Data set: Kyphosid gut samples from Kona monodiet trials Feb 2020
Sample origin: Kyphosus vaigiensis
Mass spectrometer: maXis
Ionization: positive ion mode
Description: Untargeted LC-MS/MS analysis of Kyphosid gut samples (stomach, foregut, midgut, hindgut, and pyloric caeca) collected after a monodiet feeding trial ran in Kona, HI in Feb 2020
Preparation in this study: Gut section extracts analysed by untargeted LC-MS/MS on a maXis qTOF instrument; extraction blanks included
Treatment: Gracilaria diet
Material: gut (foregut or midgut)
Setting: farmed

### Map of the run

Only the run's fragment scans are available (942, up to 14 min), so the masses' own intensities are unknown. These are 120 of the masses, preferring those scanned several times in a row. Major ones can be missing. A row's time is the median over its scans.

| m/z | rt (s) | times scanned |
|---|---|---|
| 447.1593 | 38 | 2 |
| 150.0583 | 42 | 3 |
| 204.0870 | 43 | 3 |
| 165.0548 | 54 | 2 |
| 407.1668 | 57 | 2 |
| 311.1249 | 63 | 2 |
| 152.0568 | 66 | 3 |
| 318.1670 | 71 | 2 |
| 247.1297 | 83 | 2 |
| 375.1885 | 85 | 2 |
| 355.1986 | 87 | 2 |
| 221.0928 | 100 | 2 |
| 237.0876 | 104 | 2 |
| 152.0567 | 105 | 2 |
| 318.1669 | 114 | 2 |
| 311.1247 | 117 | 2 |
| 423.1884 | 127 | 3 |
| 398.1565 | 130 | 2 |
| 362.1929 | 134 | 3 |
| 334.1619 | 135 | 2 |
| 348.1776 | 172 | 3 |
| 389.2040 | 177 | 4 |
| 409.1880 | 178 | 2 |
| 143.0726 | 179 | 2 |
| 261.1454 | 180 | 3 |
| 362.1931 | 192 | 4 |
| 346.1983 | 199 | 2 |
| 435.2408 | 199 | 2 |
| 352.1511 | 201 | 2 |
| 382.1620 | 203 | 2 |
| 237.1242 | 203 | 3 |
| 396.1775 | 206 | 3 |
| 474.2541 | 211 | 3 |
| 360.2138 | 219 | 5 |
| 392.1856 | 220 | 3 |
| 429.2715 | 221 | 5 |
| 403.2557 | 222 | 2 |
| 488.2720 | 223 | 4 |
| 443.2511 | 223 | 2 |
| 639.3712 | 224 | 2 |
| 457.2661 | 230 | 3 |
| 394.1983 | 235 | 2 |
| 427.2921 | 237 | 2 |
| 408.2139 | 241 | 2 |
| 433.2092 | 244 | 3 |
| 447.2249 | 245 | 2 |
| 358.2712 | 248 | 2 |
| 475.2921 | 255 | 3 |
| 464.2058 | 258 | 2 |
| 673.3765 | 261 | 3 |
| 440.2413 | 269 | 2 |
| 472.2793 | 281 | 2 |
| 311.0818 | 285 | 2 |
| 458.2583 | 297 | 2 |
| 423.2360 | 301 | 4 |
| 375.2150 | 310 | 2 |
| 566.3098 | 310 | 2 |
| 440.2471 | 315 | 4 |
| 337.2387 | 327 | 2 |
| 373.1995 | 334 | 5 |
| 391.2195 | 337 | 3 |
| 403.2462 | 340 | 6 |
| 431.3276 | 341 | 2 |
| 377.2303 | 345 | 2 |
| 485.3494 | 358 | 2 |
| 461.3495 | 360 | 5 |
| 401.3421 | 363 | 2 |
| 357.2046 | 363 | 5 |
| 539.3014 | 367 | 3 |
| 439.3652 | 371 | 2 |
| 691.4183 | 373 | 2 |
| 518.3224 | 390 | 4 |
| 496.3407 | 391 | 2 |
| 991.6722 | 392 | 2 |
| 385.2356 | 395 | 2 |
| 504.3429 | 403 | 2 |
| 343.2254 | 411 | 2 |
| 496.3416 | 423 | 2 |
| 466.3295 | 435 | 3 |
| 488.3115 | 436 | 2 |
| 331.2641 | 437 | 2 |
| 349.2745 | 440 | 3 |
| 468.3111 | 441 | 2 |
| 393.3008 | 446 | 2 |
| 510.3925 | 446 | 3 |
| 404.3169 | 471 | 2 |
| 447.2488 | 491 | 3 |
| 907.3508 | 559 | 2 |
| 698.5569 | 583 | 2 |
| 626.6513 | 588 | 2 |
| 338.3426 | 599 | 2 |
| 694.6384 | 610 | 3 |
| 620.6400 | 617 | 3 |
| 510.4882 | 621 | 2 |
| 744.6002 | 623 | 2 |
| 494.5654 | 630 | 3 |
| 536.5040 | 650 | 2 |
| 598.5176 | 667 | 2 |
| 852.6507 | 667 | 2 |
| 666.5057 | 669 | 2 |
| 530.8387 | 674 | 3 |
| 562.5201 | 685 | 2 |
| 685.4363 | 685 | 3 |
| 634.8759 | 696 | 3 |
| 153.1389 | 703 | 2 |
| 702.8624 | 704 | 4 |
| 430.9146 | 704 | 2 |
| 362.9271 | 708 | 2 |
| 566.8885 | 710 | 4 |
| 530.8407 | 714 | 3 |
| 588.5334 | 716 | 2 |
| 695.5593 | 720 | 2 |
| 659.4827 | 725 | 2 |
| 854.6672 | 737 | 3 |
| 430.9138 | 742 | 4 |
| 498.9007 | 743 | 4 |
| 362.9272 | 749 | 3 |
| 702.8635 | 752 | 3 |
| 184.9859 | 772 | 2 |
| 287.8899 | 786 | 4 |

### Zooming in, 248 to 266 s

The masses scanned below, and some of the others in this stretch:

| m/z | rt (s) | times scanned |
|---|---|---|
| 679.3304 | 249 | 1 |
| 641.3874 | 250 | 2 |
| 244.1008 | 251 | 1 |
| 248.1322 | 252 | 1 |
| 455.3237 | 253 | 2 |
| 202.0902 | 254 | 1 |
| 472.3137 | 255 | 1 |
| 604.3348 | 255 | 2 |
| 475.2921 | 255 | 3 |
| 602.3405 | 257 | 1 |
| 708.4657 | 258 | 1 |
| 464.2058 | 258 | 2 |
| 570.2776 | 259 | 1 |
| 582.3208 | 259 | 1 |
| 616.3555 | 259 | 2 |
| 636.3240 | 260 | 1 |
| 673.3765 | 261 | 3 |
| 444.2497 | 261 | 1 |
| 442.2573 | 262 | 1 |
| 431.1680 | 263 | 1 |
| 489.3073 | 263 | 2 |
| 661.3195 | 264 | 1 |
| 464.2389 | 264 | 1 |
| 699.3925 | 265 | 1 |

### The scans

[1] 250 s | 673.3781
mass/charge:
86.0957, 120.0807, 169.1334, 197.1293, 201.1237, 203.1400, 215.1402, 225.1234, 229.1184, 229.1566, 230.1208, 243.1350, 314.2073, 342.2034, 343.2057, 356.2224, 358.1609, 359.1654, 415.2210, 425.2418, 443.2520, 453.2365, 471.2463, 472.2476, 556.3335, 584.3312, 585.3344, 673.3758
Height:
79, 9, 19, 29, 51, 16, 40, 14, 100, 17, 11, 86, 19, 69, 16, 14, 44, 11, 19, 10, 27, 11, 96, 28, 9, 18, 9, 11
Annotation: Likely formula C30H52N6O11 ([M+H]+, ion C30H53N6O11+). A better scan would help confirm this. (p = 0.81).
Peak assignments:
673.3758: precursor
556.3335: C26H46N5O8+
471.2463: C23H37NO9+•
453.2365: C23H35NO8+•
443.2520: C22H37NO8+•
415.2210: C20H33NO8+•
358.1609: C15H24N3O7+
356.2224: C22H30NO3+
314.2073: C15H28N3O4+
243.1350: C12H15N6+
229.1566: C14H19N3+•
225.1234: C11H17N2O3+
215.1402: C13H17N3+•
201.1237: C9H17N2O3+
169.1334: C9H17N2O+
120.0807: C8H10N+
86.0957: C5H12N+

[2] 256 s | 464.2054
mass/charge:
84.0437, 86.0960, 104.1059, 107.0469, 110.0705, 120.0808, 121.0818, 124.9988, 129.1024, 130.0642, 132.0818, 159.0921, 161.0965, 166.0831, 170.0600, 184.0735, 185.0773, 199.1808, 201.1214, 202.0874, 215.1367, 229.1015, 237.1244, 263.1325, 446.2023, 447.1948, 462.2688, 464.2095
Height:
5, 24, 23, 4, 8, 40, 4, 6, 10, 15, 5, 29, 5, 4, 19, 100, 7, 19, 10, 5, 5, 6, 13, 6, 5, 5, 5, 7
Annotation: By mass alone: 130.0642 C9H8N+, 129.1024 C6H13N2O+, 120.0808 C8H10N+, 110.0705 C5H8N3+, 86.0960 C5H12N+. Commonly read as 120.0808 (phenylalanine immonium), though other structures fit.

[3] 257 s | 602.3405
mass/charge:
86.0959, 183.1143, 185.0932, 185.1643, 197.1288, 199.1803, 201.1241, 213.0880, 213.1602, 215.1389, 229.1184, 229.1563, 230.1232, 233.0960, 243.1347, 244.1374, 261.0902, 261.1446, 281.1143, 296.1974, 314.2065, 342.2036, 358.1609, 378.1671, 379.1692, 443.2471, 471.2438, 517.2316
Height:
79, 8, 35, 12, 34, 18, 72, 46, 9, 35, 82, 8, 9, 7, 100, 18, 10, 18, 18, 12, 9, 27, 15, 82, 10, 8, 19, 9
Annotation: Best ion formula, uncertain: C27H48N5O10+. (p = 0.73).
Peak assignments:
471.2438: C21H35N4O8+
378.1671: C20H26O7+•
358.1609: C15H24N3O7+
342.2036: C18H30O6+•
314.2065: C15H28N3O4+
281.1143: C16H15N3O2+•
261.1446: C11H21N2O5+
261.0902: C18H13O2+
233.0960: C17H13O+
229.1184: C10H17N2O4+
215.1389: C10H19N2O3+
213.1602: C11H21N2O2+
199.1803: C11H23N2O+
197.1288: C10H17N2O2+
185.1643: C10H21N2O+
86.0959: C5H12N+
Candidates for C27H47N5O10 [M+H]+, with the chance of each:
0.07 CCC(C)C(N)C(=O)NC(CC(=O)O)C(=O)NC(CCC(=O)O)C(=O)NC(C(=O)NC(CC(C)C)C(=O)O)C(C)CC
0.03 CCC(C)C(N)C(=O)NC(CCC(=O)O)C(=O)NC(C(=O)NC(CCC(=O)O)C(=O)NC(C(=O)O)C(C)CC)C(C)C (in silico)
0.90 other

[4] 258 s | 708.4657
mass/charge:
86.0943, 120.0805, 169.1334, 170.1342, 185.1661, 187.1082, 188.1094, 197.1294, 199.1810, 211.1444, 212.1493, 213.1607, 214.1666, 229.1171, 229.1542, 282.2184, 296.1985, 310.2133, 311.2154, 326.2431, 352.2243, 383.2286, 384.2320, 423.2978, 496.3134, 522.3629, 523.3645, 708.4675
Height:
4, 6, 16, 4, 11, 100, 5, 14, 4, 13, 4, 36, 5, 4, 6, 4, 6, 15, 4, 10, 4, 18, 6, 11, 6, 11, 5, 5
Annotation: By mass alone: 169.1334 C9H17N2O+, 120.0805 C8H10N+.

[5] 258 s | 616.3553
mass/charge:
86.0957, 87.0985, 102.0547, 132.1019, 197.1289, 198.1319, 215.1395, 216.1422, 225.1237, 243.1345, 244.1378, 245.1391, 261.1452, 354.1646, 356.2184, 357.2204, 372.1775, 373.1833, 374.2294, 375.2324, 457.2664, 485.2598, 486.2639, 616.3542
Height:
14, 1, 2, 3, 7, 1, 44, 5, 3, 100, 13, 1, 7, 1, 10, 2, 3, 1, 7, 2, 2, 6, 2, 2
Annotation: Likely formula C28H49N5O10 ([M+H]+, ion C28H50N5O10+). (p = 0.98).
Peak assignments:
616.3542: precursor
485.2598: C22H37N4O8+
243.1345: C11H19N2O4+
215.1395: C10H19N2O3+
197.1289: C10H17N2O2+
86.0957: C5H12N+

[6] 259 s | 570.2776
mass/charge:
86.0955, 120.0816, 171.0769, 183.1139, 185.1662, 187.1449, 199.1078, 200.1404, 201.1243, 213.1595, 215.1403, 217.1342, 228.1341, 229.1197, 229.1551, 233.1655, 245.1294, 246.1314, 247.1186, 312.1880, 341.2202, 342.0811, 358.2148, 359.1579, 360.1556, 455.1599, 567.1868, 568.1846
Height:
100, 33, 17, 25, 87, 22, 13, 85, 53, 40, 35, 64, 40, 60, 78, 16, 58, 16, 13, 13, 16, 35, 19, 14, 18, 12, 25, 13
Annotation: By mass alone: 86.0955 C5H12N+.

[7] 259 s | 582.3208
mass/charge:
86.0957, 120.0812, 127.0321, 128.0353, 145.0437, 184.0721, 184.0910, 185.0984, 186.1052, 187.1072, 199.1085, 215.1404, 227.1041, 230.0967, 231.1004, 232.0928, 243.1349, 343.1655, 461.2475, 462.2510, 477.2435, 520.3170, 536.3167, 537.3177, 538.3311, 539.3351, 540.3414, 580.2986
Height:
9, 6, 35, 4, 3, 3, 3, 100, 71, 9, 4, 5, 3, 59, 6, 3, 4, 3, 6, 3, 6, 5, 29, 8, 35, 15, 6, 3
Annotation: By mass alone: 120.0812 C8H10N+, 86.0957 C5H12N+.

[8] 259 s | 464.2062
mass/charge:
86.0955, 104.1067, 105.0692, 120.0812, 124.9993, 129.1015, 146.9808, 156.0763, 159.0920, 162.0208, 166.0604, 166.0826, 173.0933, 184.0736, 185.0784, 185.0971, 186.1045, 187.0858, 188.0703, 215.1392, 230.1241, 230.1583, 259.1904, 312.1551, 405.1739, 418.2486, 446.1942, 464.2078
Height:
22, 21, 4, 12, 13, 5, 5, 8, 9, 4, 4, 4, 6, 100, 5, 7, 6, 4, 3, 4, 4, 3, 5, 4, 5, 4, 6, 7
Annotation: By mass alone: 156.0763 C6H10N3O2+, 120.0812 C8H10N+, 104.1067 C5H14NO+, 86.0955 C5H12N+. Commonly read as 104.1067 (choline), though other structures fit.

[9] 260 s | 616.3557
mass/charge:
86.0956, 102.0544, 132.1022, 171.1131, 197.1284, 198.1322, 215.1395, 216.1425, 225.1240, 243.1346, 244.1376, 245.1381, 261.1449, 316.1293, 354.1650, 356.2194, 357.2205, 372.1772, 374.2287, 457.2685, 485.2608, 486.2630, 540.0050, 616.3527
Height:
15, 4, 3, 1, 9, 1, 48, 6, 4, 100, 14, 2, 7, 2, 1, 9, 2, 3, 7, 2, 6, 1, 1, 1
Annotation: Likely formula C28H49N5O10 ([M+H]+, ion C28H50N5O10+).

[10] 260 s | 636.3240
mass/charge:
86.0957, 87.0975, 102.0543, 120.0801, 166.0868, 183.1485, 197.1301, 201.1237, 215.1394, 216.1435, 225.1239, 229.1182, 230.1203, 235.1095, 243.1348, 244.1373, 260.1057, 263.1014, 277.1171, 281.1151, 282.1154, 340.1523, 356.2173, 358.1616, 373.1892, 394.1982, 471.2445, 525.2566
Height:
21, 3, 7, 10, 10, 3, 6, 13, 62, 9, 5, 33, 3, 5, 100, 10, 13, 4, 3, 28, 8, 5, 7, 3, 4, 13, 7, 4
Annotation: Likely formula C30H45N5O10 ([M+H]+, ion C30H46N5O10+). (p = 0.93).
Peak assignments:
471.2445: C21H35N4O8+
356.2173: C17H30N3O5+
281.1151: C16H15N3O2+•
260.1057: C18H14NO+
229.1182: C10H17N2O4+
225.1239: C11H17N2O3+
215.1394: C10H19N2O3+
201.1237: C9H17N2O3+
166.0868: C9H12NO2+
120.0801: C8H10N+
102.0543: C4H8NO2+
86.0957: C5H12N+

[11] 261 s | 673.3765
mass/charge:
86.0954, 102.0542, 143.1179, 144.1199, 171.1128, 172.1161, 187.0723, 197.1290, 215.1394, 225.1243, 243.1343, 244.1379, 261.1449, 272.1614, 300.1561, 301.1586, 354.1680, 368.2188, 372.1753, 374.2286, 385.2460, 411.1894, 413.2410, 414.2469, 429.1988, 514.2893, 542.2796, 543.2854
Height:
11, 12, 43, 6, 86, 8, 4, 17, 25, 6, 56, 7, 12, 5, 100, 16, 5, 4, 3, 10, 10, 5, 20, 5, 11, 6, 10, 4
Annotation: Likely formula C30H52N6O11 ([M+H]+, ion C30H53N6O11+). (p = 0.99).
Peak assignments:
542.2796: C24H40N5O9+
514.2893: C28H40N3O6+
413.2410: C21H35NO7+•
374.2286: C17H32N3O6+
215.1394: C10H19N2O3+
171.1128: C8H15N2O2+
143.1179: C7H15N2O+
102.0542: C4H8NO2+
86.0954: C5H12N+

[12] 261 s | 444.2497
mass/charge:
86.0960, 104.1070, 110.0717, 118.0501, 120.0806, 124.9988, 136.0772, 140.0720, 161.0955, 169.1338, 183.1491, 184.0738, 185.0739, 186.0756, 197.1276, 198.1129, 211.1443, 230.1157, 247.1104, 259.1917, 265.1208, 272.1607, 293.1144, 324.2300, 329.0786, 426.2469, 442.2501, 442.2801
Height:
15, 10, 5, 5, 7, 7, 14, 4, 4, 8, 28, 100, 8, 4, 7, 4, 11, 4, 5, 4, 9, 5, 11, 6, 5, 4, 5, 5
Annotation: By mass alone: 169.1338 C9H17N2O+, 120.0806 C8H10N+, 104.1070 C5H14NO+, 86.0960 C5H12N+.

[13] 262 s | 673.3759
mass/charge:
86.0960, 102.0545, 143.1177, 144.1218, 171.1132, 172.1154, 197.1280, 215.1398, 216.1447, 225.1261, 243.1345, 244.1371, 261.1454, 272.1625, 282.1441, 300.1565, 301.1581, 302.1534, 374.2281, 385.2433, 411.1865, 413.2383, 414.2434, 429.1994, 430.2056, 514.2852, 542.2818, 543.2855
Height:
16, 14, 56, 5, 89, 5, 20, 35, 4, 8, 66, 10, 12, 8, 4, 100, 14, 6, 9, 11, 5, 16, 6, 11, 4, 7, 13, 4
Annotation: Likely formula C30H52N6O11 ([M+H]+, ion C30H53N6O11+). (p = 0.98). Class: Carboxylic acids and derivatives.
Peak assignments:
542.2818: C24H40N5O9+
514.2852: C23H40N5O8+
429.1994: C20H31NO9+•
374.2281: C17H32N3O6+
302.1534: C21H20NO+
261.1454: C12H17N6O+
225.1261: C16H17O+
197.1280: C10H17N2O2+
171.1132: C8H15N2O2+
143.1177: C7H15N2O+
102.0545: C4H8NO2+
86.0960: C5H12N+

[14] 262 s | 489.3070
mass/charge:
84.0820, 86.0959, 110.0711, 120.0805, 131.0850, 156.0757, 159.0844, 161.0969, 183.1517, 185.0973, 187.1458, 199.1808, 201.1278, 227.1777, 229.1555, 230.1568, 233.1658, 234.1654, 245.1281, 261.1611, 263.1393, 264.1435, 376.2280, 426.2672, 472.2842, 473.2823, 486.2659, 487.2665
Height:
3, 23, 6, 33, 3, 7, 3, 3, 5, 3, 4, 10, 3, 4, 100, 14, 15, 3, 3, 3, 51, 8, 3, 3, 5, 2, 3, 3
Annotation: Likely formula C26H40N4O5 ([M+H]+, ion C26H41N4O5+).

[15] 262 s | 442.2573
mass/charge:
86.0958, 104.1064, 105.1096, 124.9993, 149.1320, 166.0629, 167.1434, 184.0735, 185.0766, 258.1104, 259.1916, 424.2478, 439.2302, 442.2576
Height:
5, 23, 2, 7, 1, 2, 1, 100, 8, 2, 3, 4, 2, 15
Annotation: A weak lead: LPC 11:0;O, C19H40NO8P, [M+H]+. (p = 0.62).
Peak assignments:
442.2576: precursor
184.0735: C5H15NO4P+
124.9993: C2H6O4P+
104.1064: C5H14NO+
86.0958: C5H12N+

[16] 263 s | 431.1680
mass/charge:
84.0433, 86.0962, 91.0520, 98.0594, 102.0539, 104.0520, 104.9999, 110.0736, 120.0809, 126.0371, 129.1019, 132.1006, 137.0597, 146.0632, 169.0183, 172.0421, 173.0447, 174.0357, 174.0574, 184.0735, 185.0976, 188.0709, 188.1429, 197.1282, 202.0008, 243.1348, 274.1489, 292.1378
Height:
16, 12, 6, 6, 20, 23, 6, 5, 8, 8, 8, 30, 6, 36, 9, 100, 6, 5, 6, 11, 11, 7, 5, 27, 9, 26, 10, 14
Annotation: By mass alone: 129.1019 C6H13N2O+, 120.0809 C8H10N+, 86.0962 C5H12N+.

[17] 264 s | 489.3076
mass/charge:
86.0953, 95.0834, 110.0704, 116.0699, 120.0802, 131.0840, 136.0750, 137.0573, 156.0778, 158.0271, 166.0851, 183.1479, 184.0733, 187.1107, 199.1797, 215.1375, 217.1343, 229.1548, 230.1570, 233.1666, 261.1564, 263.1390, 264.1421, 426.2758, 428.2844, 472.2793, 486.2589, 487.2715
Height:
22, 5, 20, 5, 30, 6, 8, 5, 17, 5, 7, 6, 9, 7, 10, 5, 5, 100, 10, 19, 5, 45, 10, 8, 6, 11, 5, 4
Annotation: Likely formula C26H40N4O5 ([M+H]+, ion C26H41N4O5+). A better scan would help confirm this. (p = 0.85).
Peak assignments:
472.2793: C26H38N3O5+
426.2758: C25H36N3O3+
263.1390: C14H19N2O3+
229.1548: C11H21N2O3+
215.1375: C10H19N2O3+
199.1797: C11H23N2O+
187.1107: C13H15O+
183.1479: C10H19N2O+
166.0851: C9H12NO2+
136.0750: C8H10NO+
120.0802: C8H10N+
116.0699: C5H10NO2+
110.0704: C5H8N3+
86.0953: C5H12N+

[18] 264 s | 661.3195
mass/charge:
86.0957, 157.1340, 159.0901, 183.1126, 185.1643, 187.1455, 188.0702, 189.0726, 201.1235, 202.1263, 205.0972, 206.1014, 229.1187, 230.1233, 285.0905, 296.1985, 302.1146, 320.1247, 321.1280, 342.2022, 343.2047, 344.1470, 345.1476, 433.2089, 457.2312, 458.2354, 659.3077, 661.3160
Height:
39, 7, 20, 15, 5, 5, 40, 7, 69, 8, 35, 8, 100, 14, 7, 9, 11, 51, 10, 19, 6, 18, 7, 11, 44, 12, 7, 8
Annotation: Likely formula C31H44N6O10 ([M+H]+, ion C31H45N6O10+). (p = 0.73).
Peak assignments:
661.3160: precursor
457.2312: C25H33N2O6+
342.2022: C16H28N3O5+
285.0905: C20H13O2+
205.0972: C11H13N2O2+
201.1235: C9H17N2O3+
188.0702: C11H10NO2+
185.1643: C10H21N2O+
183.1126: C9H15N2O2+
157.1340: C8H17N2O+
86.0957: C5H12N+
Candidates for C31H44N6O10 [M+H]+, with the chance of each:
0.11 CCC(C)C(NC(=O)C(CC(=O)O)NC(=O)C(N)CC(C)C)C(=O)NC(CC(=O)O)C(=O)NC(Cc1c[nH]c2ccccc12)C(=O)O (in silico)
0.04 CC(C)CC(NC(=O)C(NC(=O)C(N)CCC(=O)O)C(C)C)C(=O)NC(Cc1c[nH]c2ccccc12)C(=O)NC(CC(=O)O)C(=O)O
0.85 other

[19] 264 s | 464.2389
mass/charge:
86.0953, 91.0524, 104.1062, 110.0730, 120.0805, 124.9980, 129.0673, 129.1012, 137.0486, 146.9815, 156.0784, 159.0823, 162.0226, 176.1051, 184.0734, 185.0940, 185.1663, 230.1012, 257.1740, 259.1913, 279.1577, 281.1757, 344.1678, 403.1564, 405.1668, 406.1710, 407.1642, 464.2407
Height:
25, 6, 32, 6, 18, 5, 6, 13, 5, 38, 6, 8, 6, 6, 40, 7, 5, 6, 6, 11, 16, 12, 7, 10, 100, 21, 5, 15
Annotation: Appears at about the same time as scan 15, and the two masses fit one molecule, C19H40NO8P, as [M+H]+ there and [M+Na]+ here. So this ion is probably C19H40NNaO8P+.
Peak assignments:
464.2407: precursor
279.1577: C16H23O4+
259.1913: C17H25NO+•
257.1740: C14H25O4+
230.1012: C10H16NO5+
146.9815: C2H5NaO4P+
120.0805: C8H10N+
104.1062: C5H14NO+
86.0953: C5H12N+

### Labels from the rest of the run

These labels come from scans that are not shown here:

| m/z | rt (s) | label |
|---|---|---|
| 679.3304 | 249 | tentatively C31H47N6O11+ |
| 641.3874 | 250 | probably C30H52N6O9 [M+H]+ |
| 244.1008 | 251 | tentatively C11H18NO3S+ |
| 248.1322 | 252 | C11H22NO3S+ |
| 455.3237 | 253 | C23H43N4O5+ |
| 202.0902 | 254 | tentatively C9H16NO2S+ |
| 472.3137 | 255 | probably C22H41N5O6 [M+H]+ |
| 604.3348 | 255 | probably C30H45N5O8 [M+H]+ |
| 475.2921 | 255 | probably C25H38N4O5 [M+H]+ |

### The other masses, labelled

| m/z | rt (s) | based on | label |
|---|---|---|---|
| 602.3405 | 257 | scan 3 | tentatively C27H48N5O10+ |
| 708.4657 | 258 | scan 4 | not assigned |
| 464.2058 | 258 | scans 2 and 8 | not assigned |
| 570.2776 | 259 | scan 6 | not assigned |
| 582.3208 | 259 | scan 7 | not assigned |
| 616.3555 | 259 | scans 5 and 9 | probably C28H49N5O10 [M+H]+ |
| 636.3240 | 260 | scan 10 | probably C30H45N5O10 [M+H]+ |
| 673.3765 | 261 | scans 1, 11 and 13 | probably C30H52N6O11 [M+H]+ |
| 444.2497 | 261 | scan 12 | not assigned |
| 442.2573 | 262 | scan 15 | tentatively LPC 11:0;O, C19H40NO8P [M+H]+ |
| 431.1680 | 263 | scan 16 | not assigned |
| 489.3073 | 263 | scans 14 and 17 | probably C26H40N4O5 [M+H]+ |
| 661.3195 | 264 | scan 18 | probably C31H44N6O10 [M+H]+ |
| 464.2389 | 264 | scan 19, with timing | probably [M+Na]+ of the molecule that gives 442.2573 (tentatively LPC 11:0;O) |
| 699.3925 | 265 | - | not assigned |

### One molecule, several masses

- At 262 s, 2 masses probably come from one molecule, tentatively LPC 11:0;O (C19H40NO8P): 442.2573 [M+H]+ and 464.2389 [M+Na]+.